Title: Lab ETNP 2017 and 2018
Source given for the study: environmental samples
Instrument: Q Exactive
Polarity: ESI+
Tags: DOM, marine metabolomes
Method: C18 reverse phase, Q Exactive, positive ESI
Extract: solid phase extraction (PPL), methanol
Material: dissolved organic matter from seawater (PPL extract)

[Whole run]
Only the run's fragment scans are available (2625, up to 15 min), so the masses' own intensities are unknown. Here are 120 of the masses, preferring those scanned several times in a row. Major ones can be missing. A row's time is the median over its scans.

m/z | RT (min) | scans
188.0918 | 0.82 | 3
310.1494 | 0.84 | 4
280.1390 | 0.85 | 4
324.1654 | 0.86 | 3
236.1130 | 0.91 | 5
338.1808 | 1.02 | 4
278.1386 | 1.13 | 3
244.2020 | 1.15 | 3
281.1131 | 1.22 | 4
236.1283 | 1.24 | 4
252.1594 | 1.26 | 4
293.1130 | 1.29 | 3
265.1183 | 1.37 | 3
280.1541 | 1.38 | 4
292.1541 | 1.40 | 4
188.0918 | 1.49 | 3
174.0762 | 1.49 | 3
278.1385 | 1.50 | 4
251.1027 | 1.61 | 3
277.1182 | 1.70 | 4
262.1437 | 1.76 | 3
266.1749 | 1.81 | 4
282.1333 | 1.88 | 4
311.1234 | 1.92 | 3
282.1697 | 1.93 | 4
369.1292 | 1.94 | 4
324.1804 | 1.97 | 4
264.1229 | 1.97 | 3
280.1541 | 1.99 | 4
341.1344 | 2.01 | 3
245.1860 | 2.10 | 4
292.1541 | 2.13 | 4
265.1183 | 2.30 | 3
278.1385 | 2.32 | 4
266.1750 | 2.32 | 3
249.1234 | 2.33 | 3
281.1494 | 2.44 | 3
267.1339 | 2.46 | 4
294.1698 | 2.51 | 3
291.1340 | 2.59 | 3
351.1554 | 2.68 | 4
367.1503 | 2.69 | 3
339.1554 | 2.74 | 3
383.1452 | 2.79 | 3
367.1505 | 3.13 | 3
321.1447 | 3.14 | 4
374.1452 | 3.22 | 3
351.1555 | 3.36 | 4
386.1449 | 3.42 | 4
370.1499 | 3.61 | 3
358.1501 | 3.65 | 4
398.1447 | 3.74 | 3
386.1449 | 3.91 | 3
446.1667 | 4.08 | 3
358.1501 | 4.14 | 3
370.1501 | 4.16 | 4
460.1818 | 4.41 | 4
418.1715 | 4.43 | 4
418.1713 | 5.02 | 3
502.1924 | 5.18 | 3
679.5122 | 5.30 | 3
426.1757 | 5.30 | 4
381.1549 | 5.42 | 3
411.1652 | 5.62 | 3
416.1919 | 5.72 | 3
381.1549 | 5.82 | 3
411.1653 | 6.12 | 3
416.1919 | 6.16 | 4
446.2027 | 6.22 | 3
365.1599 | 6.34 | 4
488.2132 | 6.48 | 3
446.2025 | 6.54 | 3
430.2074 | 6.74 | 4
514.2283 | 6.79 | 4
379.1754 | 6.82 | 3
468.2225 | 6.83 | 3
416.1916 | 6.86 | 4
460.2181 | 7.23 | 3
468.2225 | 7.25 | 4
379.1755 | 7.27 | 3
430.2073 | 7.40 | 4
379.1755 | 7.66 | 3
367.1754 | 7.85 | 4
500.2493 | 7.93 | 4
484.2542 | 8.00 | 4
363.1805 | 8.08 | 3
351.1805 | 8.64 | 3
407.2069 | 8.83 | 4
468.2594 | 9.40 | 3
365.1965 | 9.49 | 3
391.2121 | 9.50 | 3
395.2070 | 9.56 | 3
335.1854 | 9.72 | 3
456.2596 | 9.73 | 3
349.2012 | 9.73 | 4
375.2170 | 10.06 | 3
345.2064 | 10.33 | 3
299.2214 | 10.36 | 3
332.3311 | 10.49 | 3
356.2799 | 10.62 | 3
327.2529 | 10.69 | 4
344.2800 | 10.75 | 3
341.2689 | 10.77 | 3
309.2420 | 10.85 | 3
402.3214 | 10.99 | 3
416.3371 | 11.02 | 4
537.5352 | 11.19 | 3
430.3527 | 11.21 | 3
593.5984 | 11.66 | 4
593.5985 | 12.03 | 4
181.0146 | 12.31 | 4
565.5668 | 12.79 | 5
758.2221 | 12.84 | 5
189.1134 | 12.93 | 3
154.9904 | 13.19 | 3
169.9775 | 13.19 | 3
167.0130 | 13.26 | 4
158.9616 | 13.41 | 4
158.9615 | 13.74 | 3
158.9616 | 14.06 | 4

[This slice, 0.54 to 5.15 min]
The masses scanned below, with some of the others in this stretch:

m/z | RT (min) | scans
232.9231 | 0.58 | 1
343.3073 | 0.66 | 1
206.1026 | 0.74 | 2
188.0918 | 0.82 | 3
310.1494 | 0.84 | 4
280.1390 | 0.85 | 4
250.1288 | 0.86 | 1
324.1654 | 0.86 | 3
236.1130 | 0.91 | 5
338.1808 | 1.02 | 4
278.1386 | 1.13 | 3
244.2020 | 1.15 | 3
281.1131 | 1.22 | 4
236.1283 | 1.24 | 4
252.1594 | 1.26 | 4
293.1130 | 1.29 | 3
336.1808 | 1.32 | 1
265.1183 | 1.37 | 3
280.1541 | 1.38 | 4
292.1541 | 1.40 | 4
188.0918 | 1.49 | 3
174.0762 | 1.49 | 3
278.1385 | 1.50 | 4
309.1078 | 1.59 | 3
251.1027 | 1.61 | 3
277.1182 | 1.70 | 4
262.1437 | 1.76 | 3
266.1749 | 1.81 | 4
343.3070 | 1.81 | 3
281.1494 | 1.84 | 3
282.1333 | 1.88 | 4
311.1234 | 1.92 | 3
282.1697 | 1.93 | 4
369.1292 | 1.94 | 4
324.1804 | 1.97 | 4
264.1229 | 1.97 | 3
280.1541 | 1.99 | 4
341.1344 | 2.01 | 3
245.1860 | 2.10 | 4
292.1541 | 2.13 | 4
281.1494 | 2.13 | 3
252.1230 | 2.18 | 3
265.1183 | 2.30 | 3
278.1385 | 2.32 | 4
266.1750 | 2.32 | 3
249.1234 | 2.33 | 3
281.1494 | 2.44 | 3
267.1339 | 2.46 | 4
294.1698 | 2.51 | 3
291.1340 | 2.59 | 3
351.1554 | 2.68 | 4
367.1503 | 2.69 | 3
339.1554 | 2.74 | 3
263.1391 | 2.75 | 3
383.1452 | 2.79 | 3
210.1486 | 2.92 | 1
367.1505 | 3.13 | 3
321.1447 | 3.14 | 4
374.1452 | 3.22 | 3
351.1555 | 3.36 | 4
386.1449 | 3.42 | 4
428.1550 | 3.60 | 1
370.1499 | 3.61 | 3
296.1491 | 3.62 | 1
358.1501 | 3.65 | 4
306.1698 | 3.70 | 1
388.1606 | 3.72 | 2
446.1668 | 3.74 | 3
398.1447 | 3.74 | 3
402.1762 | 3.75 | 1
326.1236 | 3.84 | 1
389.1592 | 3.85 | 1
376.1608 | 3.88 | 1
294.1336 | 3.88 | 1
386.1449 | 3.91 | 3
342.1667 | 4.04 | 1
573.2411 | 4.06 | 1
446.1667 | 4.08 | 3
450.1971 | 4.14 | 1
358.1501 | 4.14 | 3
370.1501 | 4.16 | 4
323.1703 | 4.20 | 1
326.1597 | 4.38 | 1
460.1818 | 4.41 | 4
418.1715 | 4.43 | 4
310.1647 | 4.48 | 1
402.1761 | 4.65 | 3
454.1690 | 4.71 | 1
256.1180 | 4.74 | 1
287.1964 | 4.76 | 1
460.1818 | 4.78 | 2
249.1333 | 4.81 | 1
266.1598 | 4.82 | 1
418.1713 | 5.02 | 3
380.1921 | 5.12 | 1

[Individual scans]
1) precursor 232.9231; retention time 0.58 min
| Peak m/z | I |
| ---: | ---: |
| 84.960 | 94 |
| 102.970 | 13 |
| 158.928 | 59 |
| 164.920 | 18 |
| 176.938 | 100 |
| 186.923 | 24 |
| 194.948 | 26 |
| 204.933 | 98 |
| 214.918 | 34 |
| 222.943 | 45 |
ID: Likely inorganic or metal-containing ion.

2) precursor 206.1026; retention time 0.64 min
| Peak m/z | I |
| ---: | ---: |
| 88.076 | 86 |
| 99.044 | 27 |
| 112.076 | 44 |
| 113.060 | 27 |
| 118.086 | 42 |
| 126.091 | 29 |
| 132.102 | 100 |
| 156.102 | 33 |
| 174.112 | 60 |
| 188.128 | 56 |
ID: Composition C8H16NO5+; not identified further. This scan alone may not settle the call.
Peak assignments: 88.076: C4H10NO+; 99.044: C5H7O2+; 112.076: C6H10NO+; 113.060: C6H9O2+; 118.086: C5H12NO2+; 126.091: C7H12NO+; 132.102: C6H14NO2+

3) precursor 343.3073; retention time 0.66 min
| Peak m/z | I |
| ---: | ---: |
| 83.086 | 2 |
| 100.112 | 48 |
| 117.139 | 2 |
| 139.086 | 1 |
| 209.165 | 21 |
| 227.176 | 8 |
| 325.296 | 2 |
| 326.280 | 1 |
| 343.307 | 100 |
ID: Tentatively N,N'-bis(6-aminohexyl)hexanediamide, NCCCCCCNC(=O)CCCCC(=O)NCCCCCCN or a related isomer (C18H38N4O2, [M+H]+).
Possible structures for C18H38N4O2 [M+H]+ (probability): N,N'-bis(6-aminohexyl)hexanediamide, NCCCCCCNC(=O)CCCCC(=O)NCCCCCCN 0.35; something else 0.65
Peak assignments: 83.086: C6H11+; 100.112: C6H14N+; 117.139: C6H17N2+; 227.176: C12H23N2O2+; 325.296: C18H37N4O+; 343.307: C18H39N4O2+ precursor

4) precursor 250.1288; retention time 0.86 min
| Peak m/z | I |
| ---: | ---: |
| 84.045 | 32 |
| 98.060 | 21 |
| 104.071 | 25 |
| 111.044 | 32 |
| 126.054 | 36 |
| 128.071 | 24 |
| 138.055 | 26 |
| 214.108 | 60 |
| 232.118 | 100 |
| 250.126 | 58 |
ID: Tentative composition C10H20NO6+.
Possible structures for C10H19NO6 [M+H]+ (probability): CCCC(=O)NC1C(O)OC(CO)C(O)C1O 0.19; CC(C)C(=O)NC(C=O)C(O)C(O)C(O)CO 0.05; CC(C)C(=O)NC1C(O)OC(CO)C(O)C1O (in silico) 0.03; something else 0.73
Peak assignments: 84.045: C4H6NO+; 98.060: C5H8NO+; 104.071: C4H10NO2+; 111.044: C6H7O2+; 126.054: C6H8NO2+; 128.071: C6H10NO2+; 138.055: C7H8NO2+; 214.108: C10H16NO4+; 232.118: C10H18NO5+; 250.126: C10H20NO6+ precursor

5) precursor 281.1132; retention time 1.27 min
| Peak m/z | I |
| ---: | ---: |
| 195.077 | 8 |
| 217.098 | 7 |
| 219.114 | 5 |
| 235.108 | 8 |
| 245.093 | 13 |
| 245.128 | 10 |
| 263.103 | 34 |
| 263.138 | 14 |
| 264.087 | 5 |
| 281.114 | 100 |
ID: Composition C13H17N2O5+; not identified further. This scan alone may not settle the call.
Peak assignments: 195.077: C9H11N2O3+; 235.108: C12H15N2O3+; 245.093: C13H13N2O3+; 263.103: C13H15N2O4+; 264.087: C13H14NO5+; 281.114: C13H17N2O5+ precursor

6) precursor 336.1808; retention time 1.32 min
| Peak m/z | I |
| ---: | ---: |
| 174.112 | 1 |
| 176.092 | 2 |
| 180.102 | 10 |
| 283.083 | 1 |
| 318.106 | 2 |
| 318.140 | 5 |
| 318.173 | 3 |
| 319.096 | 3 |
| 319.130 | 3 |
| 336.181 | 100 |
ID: Tentative composition C18H26NO5+.

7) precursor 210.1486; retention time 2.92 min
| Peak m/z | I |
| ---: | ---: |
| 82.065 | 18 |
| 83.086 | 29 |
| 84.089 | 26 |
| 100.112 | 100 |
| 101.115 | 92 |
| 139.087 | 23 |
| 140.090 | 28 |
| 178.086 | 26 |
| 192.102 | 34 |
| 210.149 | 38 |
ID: Tentative composition C12H20NO2+.

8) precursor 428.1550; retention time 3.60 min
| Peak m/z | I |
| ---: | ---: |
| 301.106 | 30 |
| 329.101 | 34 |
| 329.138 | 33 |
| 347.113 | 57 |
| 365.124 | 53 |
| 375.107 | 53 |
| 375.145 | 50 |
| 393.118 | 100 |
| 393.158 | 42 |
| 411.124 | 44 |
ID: Composition C19H26NO10+; not identified further.
Peak assignments: 301.106: C17H17O5+; 329.101: C18H17O6+; 347.113: C18H19O7+; 365.124: C18H21O8+; 375.107: C19H19O8+; 393.118: C19H21O9+

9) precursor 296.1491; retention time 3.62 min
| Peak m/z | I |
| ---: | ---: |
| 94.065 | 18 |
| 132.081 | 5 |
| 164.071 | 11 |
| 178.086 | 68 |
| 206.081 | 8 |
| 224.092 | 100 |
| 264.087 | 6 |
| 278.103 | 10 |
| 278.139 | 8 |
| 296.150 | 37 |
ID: Composition C15H22NO5+; not identified further.
Peak assignments: 94.065: C6H8N+; 132.081: C9H10N+; 164.071: C9H10NO2+; 178.086: C10H12NO2+; 206.081: C11H12NO3+; 224.092: C11H14NO4+; 278.139: C15H20NO4+; 296.150: C15H22NO5+ precursor

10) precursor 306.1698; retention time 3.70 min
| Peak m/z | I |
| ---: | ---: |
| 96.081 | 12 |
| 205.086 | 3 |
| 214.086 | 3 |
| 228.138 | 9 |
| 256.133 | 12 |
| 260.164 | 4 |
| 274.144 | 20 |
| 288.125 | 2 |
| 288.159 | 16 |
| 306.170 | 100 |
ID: Likely formula C17H23NO4 ([M+H]+, ion C17H24NO4+).
Peak assignments: 96.081: C6H10N+; 205.086: C12H13O3+; 228.138: C15H18NO+; 256.133: C16H18NO2+; 260.164: C16H22NO2+; 274.144: C16H20NO3+; 288.159: C17H22NO3+; 306.170: C17H24NO4+ precursor

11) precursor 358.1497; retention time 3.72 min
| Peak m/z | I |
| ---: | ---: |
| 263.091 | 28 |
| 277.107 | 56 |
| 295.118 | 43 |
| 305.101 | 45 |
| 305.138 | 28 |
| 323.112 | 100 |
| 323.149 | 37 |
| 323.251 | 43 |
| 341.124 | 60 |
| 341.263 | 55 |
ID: Composition C16H24NO8+; not identified further.
Peak assignments: 263.091: C14H15O5+; 277.107: C15H17O5+; 295.118: C15H19O6+; 305.101: C16H17O6+; 323.112: C16H19O7+; 341.124: C16H21O8+

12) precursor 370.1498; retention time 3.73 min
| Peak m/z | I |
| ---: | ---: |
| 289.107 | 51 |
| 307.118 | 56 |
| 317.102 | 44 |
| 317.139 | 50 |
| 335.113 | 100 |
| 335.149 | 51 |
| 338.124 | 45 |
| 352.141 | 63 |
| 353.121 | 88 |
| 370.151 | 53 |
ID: Composition C17H24NO8+; not identified further.
Peak assignments: 289.107: C16H17O5+; 307.118: C16H19O6+; 317.102: C17H17O6+; 335.113: C17H19O7+; 338.124: C16H20NO7+; 370.151: C17H24NO8+ precursor

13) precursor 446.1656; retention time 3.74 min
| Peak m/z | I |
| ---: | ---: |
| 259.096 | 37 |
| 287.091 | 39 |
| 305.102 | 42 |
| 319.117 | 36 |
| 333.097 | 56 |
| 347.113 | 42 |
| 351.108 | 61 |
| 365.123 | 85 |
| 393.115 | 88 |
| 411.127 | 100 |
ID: Tentative composition C19H28NO11+.
Peak assignments: 287.091: C16H15O5+; 305.102: C16H17O6+; 319.117: C17H19O6+; 333.097: C17H17O7+; 347.113: C18H19O7+; 351.108: C17H19O8+; 365.123: C18H21O8+

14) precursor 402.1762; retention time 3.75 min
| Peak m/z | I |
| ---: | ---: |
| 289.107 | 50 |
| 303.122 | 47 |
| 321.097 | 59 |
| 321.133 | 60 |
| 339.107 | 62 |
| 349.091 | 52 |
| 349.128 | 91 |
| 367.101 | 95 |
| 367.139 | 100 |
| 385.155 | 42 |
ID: Likely formula C18H24O9 ([M+NH4]+, ion C18H28NO9+).
Peak assignments: 289.107: C16H17O5+; 303.122: C17H19O5+; 321.097: C16H17O7+; 321.133: C17H21O6+; 339.107: C16H19O8+; 349.128: C18H21O7+; 367.139: C18H23O8+

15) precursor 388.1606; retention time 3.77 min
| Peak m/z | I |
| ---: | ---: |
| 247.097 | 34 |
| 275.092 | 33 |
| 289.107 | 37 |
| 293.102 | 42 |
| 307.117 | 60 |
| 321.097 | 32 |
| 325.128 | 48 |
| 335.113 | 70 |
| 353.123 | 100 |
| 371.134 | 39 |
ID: Likely formula C17H22O9 ([M+NH4]+, ion C17H26NO9+). Likely class: Prenol lipids.
Peak assignments: 247.097: C14H15O4+; 275.092: C15H15O5+; 289.107: C16H17O5+; 293.102: C15H17O6+; 307.117: C16H19O6+; 321.097: C16H17O7+; 325.128: C16H21O7+; 335.113: C17H19O7+; 353.123: C17H21O8+; 371.134: C17H23O9+

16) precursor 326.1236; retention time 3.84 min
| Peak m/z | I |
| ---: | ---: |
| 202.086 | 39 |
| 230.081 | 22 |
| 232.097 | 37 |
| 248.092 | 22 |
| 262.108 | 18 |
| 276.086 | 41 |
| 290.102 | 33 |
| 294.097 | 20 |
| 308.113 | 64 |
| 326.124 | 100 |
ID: Likely formula C15H19NO7 ([M+H]+, ion C15H20NO7+).
Peak assignments: 202.086: C12H12NO2+; 230.081: C13H12NO3+; 232.097: C13H14NO3+; 248.092: C13H14NO4+; 262.108: C14H16NO4+; 276.086: C14H14NO5+; 290.102: C15H16NO5+; 294.097: C14H16NO6+; 308.113: C15H18NO6+; 326.124: C15H20NO7+ precursor

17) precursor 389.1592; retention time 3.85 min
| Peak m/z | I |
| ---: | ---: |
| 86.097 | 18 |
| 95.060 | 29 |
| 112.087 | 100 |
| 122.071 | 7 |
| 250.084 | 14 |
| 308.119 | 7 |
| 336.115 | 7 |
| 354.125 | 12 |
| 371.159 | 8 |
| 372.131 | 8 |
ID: By mass alone: 122.071 C6H8N3+, 112.087 C5H10N3+, 95.060 C5H7N2+, 86.097 C5H12N+. Commonly read as 86.097 (leucine or isoleucine immonium), though other structures fit.

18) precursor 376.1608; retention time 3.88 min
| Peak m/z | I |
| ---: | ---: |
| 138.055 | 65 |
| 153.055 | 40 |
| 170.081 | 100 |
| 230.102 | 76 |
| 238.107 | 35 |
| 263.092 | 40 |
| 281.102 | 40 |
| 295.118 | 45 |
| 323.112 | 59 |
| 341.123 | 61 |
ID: Likely formula C16H25NO9 ([M+H]+, ion C16H26NO9+).
Peak assignments: 138.055: C7H8NO2+; 153.055: C8H9O3+; 170.081: C8H12NO3+; 230.102: C10H16NO5+; 238.107: C12H16NO4+; 263.092: C14H15O5+; 281.102: C14H17O6+; 295.118: C15H19O6+; 323.112: C16H19O7+; 341.123: C16H21O8+

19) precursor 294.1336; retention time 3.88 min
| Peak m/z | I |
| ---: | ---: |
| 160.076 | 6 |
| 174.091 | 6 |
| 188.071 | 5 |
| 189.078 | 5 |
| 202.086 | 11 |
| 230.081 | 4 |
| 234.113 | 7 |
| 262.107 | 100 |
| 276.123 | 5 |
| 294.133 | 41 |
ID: Likely formula C15H19NO5 ([M+H]+, ion C15H20NO5+).
Peak assignments: 160.076: C10H10NO+; 174.091: C11H12NO+; 188.071: C11H10NO2+; 202.086: C12H12NO2+; 230.081: C13H12NO3+; 234.113: C13H16NO3+; 262.107: C14H16NO4+; 276.123: C15H18NO4+; 294.133: C15H20NO5+ precursor

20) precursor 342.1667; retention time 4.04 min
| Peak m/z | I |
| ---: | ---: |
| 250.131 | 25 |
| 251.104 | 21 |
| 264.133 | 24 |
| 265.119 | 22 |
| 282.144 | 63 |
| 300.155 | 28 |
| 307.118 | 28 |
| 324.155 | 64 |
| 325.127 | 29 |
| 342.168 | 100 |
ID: Likely formula C15H23N3O6 ([M+H]+, ion C15H24N3O6+). Likely class: Carboxylic acids and derivatives.
Peak assignments: 250.131: C13H18N2O3+•; 264.133: C13H18N3O3+; 265.119: C13H17N2O4+; 282.144: C13H20N3O4+; 300.155: C13H22N3O5+; 324.155: C15H22N3O5+; 342.168: C15H24N3O6+ precursor

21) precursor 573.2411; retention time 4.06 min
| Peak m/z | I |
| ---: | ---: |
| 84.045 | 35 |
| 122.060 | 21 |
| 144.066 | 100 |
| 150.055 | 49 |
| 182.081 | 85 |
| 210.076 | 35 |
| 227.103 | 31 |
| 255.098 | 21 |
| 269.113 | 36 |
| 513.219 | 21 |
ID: Composition C24H37N4O12+; not identified further. Likely class: Carboxylic acids and derivatives.
Peak assignments: 84.045: C4H6NO+; 122.060: C7H8NO+; 144.066: C6H10NO3+; 150.055: C8H8NO2+; 182.081: C9H12NO3+; 210.076: C10H12NO4+; 227.103: C10H15N2O4+; 255.098: C11H15N2O5+; 269.113: C12H17N2O5+; 513.219: C22H33N4O10+

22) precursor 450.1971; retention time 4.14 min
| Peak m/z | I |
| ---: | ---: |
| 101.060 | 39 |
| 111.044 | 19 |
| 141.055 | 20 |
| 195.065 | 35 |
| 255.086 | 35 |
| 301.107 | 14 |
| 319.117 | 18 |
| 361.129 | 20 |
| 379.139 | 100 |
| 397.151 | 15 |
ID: Formula only (level 4): C19H28O11, [M+NH4]+.
Peak assignments: 101.060: C5H9O2+; 111.044: C6H7O2+; 141.055: C7H9O3+; 195.065: C10H11O4+; 255.086: C12H15O6+; 301.107: C17H17O5+; 319.117: C17H19O6+; 361.129: C19H21O7+; 379.139: C19H23O8+

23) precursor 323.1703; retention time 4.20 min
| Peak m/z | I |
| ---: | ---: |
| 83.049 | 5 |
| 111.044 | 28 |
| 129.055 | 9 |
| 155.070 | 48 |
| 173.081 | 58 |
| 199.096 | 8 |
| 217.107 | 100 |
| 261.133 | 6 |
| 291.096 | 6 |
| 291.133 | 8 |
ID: Composition C14H27O8+; not identified further.
Peak assignments: 83.049: C5H7O+; 111.044: C6H7O2+; 129.055: C6H9O3+; 155.070: C8H11O3+; 173.081: C8H13O4+; 217.107: C10H17O5+; 261.133: C12H21O6+

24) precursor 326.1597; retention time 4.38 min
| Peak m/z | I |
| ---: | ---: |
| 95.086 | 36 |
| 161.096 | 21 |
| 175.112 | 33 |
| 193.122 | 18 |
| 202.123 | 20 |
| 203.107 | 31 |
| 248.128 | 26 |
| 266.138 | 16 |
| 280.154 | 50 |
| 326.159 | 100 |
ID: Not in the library, but it fragments like 3-Pyrrolidineacetic acid, 2-carboxy-4-[(1Z,3E,5R)-5-carboxy-1-methyl-1,3-hexadien-1-yl]-, (2S,3S,4S)- (CC(=CC=CC(C)C(=O)O)C1CNC(C(=O)O)C1CC(=O)O) offset by +14.0157 = +CH2. Formula C16H23NO6, [M+H]+. Treat the relationship as a lead only.
Peak assignments: 95.086: C7H11+; 161.096: C11H13O+; 175.112: C12H15O+; 193.122: C12H17O2+; 202.123: C13H16NO+; 203.107: C13H15O2+; 248.128: C14H18NO3+; 266.138: C14H20NO4+; 280.154: C15H22NO4+; 326.159: C16H24NO6+ precursor

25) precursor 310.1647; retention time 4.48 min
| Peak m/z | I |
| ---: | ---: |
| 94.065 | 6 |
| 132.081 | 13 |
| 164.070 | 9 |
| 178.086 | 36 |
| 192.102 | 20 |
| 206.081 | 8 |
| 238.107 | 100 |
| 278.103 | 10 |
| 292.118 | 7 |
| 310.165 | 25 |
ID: Tentative composition C16H24NO5+.
Peak assignments: 94.065: C6H8N+; 132.081: C9H10N+; 164.070: C9H10NO2+; 178.086: C10H12NO2+; 192.102: C11H14NO2+; 206.081: C11H12NO3+; 238.107: C12H16NO4+; 310.165: C16H24NO5+ precursor

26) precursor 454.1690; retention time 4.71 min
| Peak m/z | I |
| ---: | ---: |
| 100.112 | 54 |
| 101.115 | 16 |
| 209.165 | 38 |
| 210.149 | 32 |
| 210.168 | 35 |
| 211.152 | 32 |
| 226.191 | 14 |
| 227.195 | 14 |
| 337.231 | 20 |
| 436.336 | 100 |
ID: By mass alone: 100.112 C6H14N+.

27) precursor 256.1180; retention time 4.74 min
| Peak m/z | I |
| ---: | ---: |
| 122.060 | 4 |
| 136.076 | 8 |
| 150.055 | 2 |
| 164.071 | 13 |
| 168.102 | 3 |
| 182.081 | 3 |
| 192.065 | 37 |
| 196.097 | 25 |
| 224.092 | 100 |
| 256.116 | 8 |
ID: Likely formula C12H17NO5 ([M+H]+, ion C12H18NO5+).
Possible structures for C12H17NO5 [M+H]+ (probability): COC(=O)CCC1(C)C=C(CC(=O)OC)NC1=O 0.08; COC(=O)C=C1CNC(=O)C1(C)CCC(=O)OC 0.06; COC(=O)CCC1C(=O)NC2(C)OC(=O)CC12C 0.04; something else 0.82
Peak assignments: 122.060: C7H8NO+; 136.076: C8H10NO+; 164.071: C9H10NO2+; 192.065: C10H10NO3+; 196.097: C10H14NO3+; 224.092: C11H14NO4+; 256.116: C12H18NO5+ precursor

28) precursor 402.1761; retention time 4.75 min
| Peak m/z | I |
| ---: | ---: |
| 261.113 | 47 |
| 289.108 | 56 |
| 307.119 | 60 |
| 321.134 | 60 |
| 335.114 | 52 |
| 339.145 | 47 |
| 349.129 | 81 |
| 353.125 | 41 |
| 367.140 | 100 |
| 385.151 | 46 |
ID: Likely formula C18H24O9 ([M+NH4]+, ion C18H28NO9+).
Peak assignments: 261.113: C15H17O4+; 289.108: C16H17O5+; 307.119: C16H19O6+; 321.134: C17H21O6+; 349.129: C18H21O7+

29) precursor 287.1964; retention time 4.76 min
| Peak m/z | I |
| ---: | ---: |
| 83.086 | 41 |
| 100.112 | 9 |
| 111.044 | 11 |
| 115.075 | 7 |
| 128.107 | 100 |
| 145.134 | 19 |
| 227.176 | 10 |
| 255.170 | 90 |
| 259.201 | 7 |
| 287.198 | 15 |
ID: Composition C14H27N2O4+; not identified further.
Peak assignments: 83.086: C6H11+; 100.112: C6H14N+; 111.044: C6H7O2+; 115.075: C6H11O2+; 128.107: C7H14NO+; 145.134: C7H17N2O+; 227.176: C12H23N2O2+; 255.170: C13H23N2O3+; 259.201: C13H27N2O3+; 287.198: C14H27N2O4+ precursor

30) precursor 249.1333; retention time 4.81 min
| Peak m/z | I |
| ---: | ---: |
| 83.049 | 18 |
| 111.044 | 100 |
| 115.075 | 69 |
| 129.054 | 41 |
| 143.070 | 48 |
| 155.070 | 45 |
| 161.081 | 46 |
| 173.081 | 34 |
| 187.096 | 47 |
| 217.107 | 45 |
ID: Composition C11H21O6+; not identified further.
Peak assignments: 83.049: C5H7O+; 111.044: C6H7O2+; 115.075: C6H11O2+; 129.054: C6H9O3+; 143.070: C7H11O3+; 155.070: C8H11O3+; 161.081: C7H13O4+; 173.081: C8H13O4+; 187.096: C9H15O4+; 217.107: C10H17O5+

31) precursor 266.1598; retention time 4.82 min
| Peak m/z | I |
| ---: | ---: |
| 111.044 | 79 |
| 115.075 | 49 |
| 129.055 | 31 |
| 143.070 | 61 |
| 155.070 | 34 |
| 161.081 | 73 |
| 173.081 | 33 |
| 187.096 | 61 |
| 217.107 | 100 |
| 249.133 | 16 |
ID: Likely formula C11H20O6 ([M+NH4]+, ion C11H24NO6+).
Possible structures for C11H20O6 [M+NH4]+ (probability): 6-O-[2-(2-hydroxyethoxy)ethyl] 1-O-methyl hexanedioate, COC(=O)CCCCC(=O)OCCOCCO (in silico) 0.15; O=C(O)CCCCCC(=O)OCCOCCO (in silico) 0.03; something else 0.82
Peak assignments: 111.044: C6H7O2+; 115.075: C6H11O2+; 129.055: C6H9O3+; 143.070: C7H11O3+; 155.070: C8H11O3+; 161.081: C7H13O4+; 173.081: C8H13O4+; 187.096: C9H15O4+; 217.107: C10H17O5+; 249.133: C11H21O6+

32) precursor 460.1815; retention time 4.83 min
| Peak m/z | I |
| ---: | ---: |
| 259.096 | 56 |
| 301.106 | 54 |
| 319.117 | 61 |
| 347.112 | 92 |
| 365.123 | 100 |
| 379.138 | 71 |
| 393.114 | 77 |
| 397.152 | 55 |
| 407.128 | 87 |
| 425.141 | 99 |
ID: Composition C20H30NO11+; not identified further.
Peak assignments: 301.106: C17H17O5+; 319.117: C17H19O6+; 347.112: C18H19O7+; 365.123: C18H21O8+; 379.138: C19H23O8+

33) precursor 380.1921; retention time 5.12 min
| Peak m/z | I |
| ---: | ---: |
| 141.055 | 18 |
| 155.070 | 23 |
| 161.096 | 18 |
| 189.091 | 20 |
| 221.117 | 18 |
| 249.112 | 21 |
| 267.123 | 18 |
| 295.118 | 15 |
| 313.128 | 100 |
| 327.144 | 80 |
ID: Likely formula C16H26O9 ([M+NH4]+, ion C16H30NO9+).
Peak assignments: 141.055: C7H9O3+; 155.070: C8H11O3+; 161.096: C11H13O+; 189.091: C12H13O2+; 221.117: C13H17O3+; 249.112: C14H17O4+; 267.123: C14H19O5+; 295.118: C15H19O6+; 313.128: C15H21O7+; 327.144: C16H23O7+

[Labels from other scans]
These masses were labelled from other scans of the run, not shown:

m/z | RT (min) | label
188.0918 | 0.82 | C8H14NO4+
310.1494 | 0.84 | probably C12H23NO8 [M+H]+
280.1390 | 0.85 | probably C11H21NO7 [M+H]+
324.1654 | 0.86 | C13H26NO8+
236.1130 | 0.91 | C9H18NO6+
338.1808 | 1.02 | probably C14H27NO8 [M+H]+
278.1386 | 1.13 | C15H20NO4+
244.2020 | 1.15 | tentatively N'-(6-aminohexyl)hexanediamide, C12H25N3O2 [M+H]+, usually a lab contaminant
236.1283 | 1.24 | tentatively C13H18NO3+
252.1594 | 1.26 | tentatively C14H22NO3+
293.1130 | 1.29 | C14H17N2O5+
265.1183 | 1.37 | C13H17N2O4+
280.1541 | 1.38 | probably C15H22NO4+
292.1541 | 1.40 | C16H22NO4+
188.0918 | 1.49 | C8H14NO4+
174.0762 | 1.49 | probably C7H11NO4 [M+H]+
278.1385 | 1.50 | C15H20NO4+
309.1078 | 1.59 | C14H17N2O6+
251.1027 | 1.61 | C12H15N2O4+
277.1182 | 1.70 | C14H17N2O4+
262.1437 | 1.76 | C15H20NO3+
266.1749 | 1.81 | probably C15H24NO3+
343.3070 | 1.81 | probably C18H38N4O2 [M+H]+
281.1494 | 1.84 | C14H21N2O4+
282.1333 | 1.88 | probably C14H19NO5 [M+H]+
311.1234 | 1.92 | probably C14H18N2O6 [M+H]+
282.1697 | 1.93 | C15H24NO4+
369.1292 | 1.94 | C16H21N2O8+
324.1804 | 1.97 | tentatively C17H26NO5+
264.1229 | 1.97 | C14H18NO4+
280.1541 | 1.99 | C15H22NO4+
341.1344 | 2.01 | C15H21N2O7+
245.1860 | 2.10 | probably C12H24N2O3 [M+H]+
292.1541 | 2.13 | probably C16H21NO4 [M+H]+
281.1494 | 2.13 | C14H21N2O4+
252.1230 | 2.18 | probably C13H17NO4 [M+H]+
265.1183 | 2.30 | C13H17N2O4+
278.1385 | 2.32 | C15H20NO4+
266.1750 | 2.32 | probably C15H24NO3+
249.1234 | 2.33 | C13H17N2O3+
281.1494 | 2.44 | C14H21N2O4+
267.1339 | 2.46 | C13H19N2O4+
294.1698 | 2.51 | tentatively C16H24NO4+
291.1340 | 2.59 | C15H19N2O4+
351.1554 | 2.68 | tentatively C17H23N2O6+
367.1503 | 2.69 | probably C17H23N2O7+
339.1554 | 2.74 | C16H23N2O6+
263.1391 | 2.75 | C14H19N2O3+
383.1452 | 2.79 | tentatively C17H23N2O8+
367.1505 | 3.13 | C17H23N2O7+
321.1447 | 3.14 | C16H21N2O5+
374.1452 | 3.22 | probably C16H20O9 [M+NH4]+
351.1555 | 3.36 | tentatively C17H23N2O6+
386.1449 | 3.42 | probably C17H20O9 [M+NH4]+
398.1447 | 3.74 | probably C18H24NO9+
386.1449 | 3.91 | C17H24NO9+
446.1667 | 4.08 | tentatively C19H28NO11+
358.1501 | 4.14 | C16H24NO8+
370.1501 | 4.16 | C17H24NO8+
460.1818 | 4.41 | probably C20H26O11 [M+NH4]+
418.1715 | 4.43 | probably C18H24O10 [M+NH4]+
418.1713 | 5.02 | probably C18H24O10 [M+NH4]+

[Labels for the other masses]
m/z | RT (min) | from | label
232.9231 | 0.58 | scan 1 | probably an inorganic or metal-containing ion
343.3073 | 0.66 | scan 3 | tentatively N,N'-bis(6-aminohexyl)hexanediamide or an isomer, C18H38N4O2 [M+H]+, usually a lab contaminant
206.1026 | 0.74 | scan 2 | probably C8H16NO5+
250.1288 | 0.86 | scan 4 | tentatively C10H20NO6+
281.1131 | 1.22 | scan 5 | probably C13H17N2O5+
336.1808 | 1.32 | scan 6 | tentatively C18H26NO5+
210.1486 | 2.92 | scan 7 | tentatively C12H20NO2+
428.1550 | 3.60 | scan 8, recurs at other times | C19H26NO10+ (perhaps background, or a peak's tail)
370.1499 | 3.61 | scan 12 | C17H24NO8+
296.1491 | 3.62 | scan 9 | C15H22NO5+
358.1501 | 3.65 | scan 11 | C16H24NO8+
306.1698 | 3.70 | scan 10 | probably C17H23NO4 [M+H]+
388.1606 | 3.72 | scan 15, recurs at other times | probably C17H22O9 [M+NH4]+ (perhaps background, or a peak's tail)
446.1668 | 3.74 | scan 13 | tentatively C19H28NO11+
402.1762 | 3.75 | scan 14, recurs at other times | probably C18H24O9 [M+NH4]+ (perhaps background, or a peak's tail)
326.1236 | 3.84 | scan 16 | probably C15H19NO7 [M+H]+
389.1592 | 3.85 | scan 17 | unlabelled
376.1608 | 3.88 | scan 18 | probably C16H25NO9 [M+H]+
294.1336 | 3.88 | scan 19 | probably C15H19NO5 [M+H]+
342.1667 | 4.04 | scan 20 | probably C15H23N3O6 [M+H]+
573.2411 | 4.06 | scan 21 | C24H37N4O12+
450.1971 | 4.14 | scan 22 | probably C19H28O11 [M+NH4]+
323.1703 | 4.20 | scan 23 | C14H27O8+
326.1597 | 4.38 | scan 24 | probably C16H23NO6 [M+H]+
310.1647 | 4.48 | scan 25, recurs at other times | tentatively C16H24NO5+ (perhaps background, or a peak's tail)
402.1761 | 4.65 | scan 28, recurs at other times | probably C18H24O9 [M+NH4]+ (perhaps background, or a peak's tail)
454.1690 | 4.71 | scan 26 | unlabelled
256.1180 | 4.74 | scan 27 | probably C12H17NO5 [M+H]+
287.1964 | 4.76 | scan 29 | C14H27N2O4+
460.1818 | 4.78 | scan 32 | C20H30NO11+
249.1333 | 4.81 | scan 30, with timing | probably [M+H]+ of the molecule that gives 266.1598 (C11H20O6)
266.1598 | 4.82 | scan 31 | probably C11H20O6 [M+NH4]+
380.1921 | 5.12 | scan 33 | probably C16H26O9 [M+NH4]+

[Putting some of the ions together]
- At 4.82 min, 2 masses probably come from one molecule, C11H20O6: 266.1598 [M+NH4]+ and 249.1333 [M+H]+.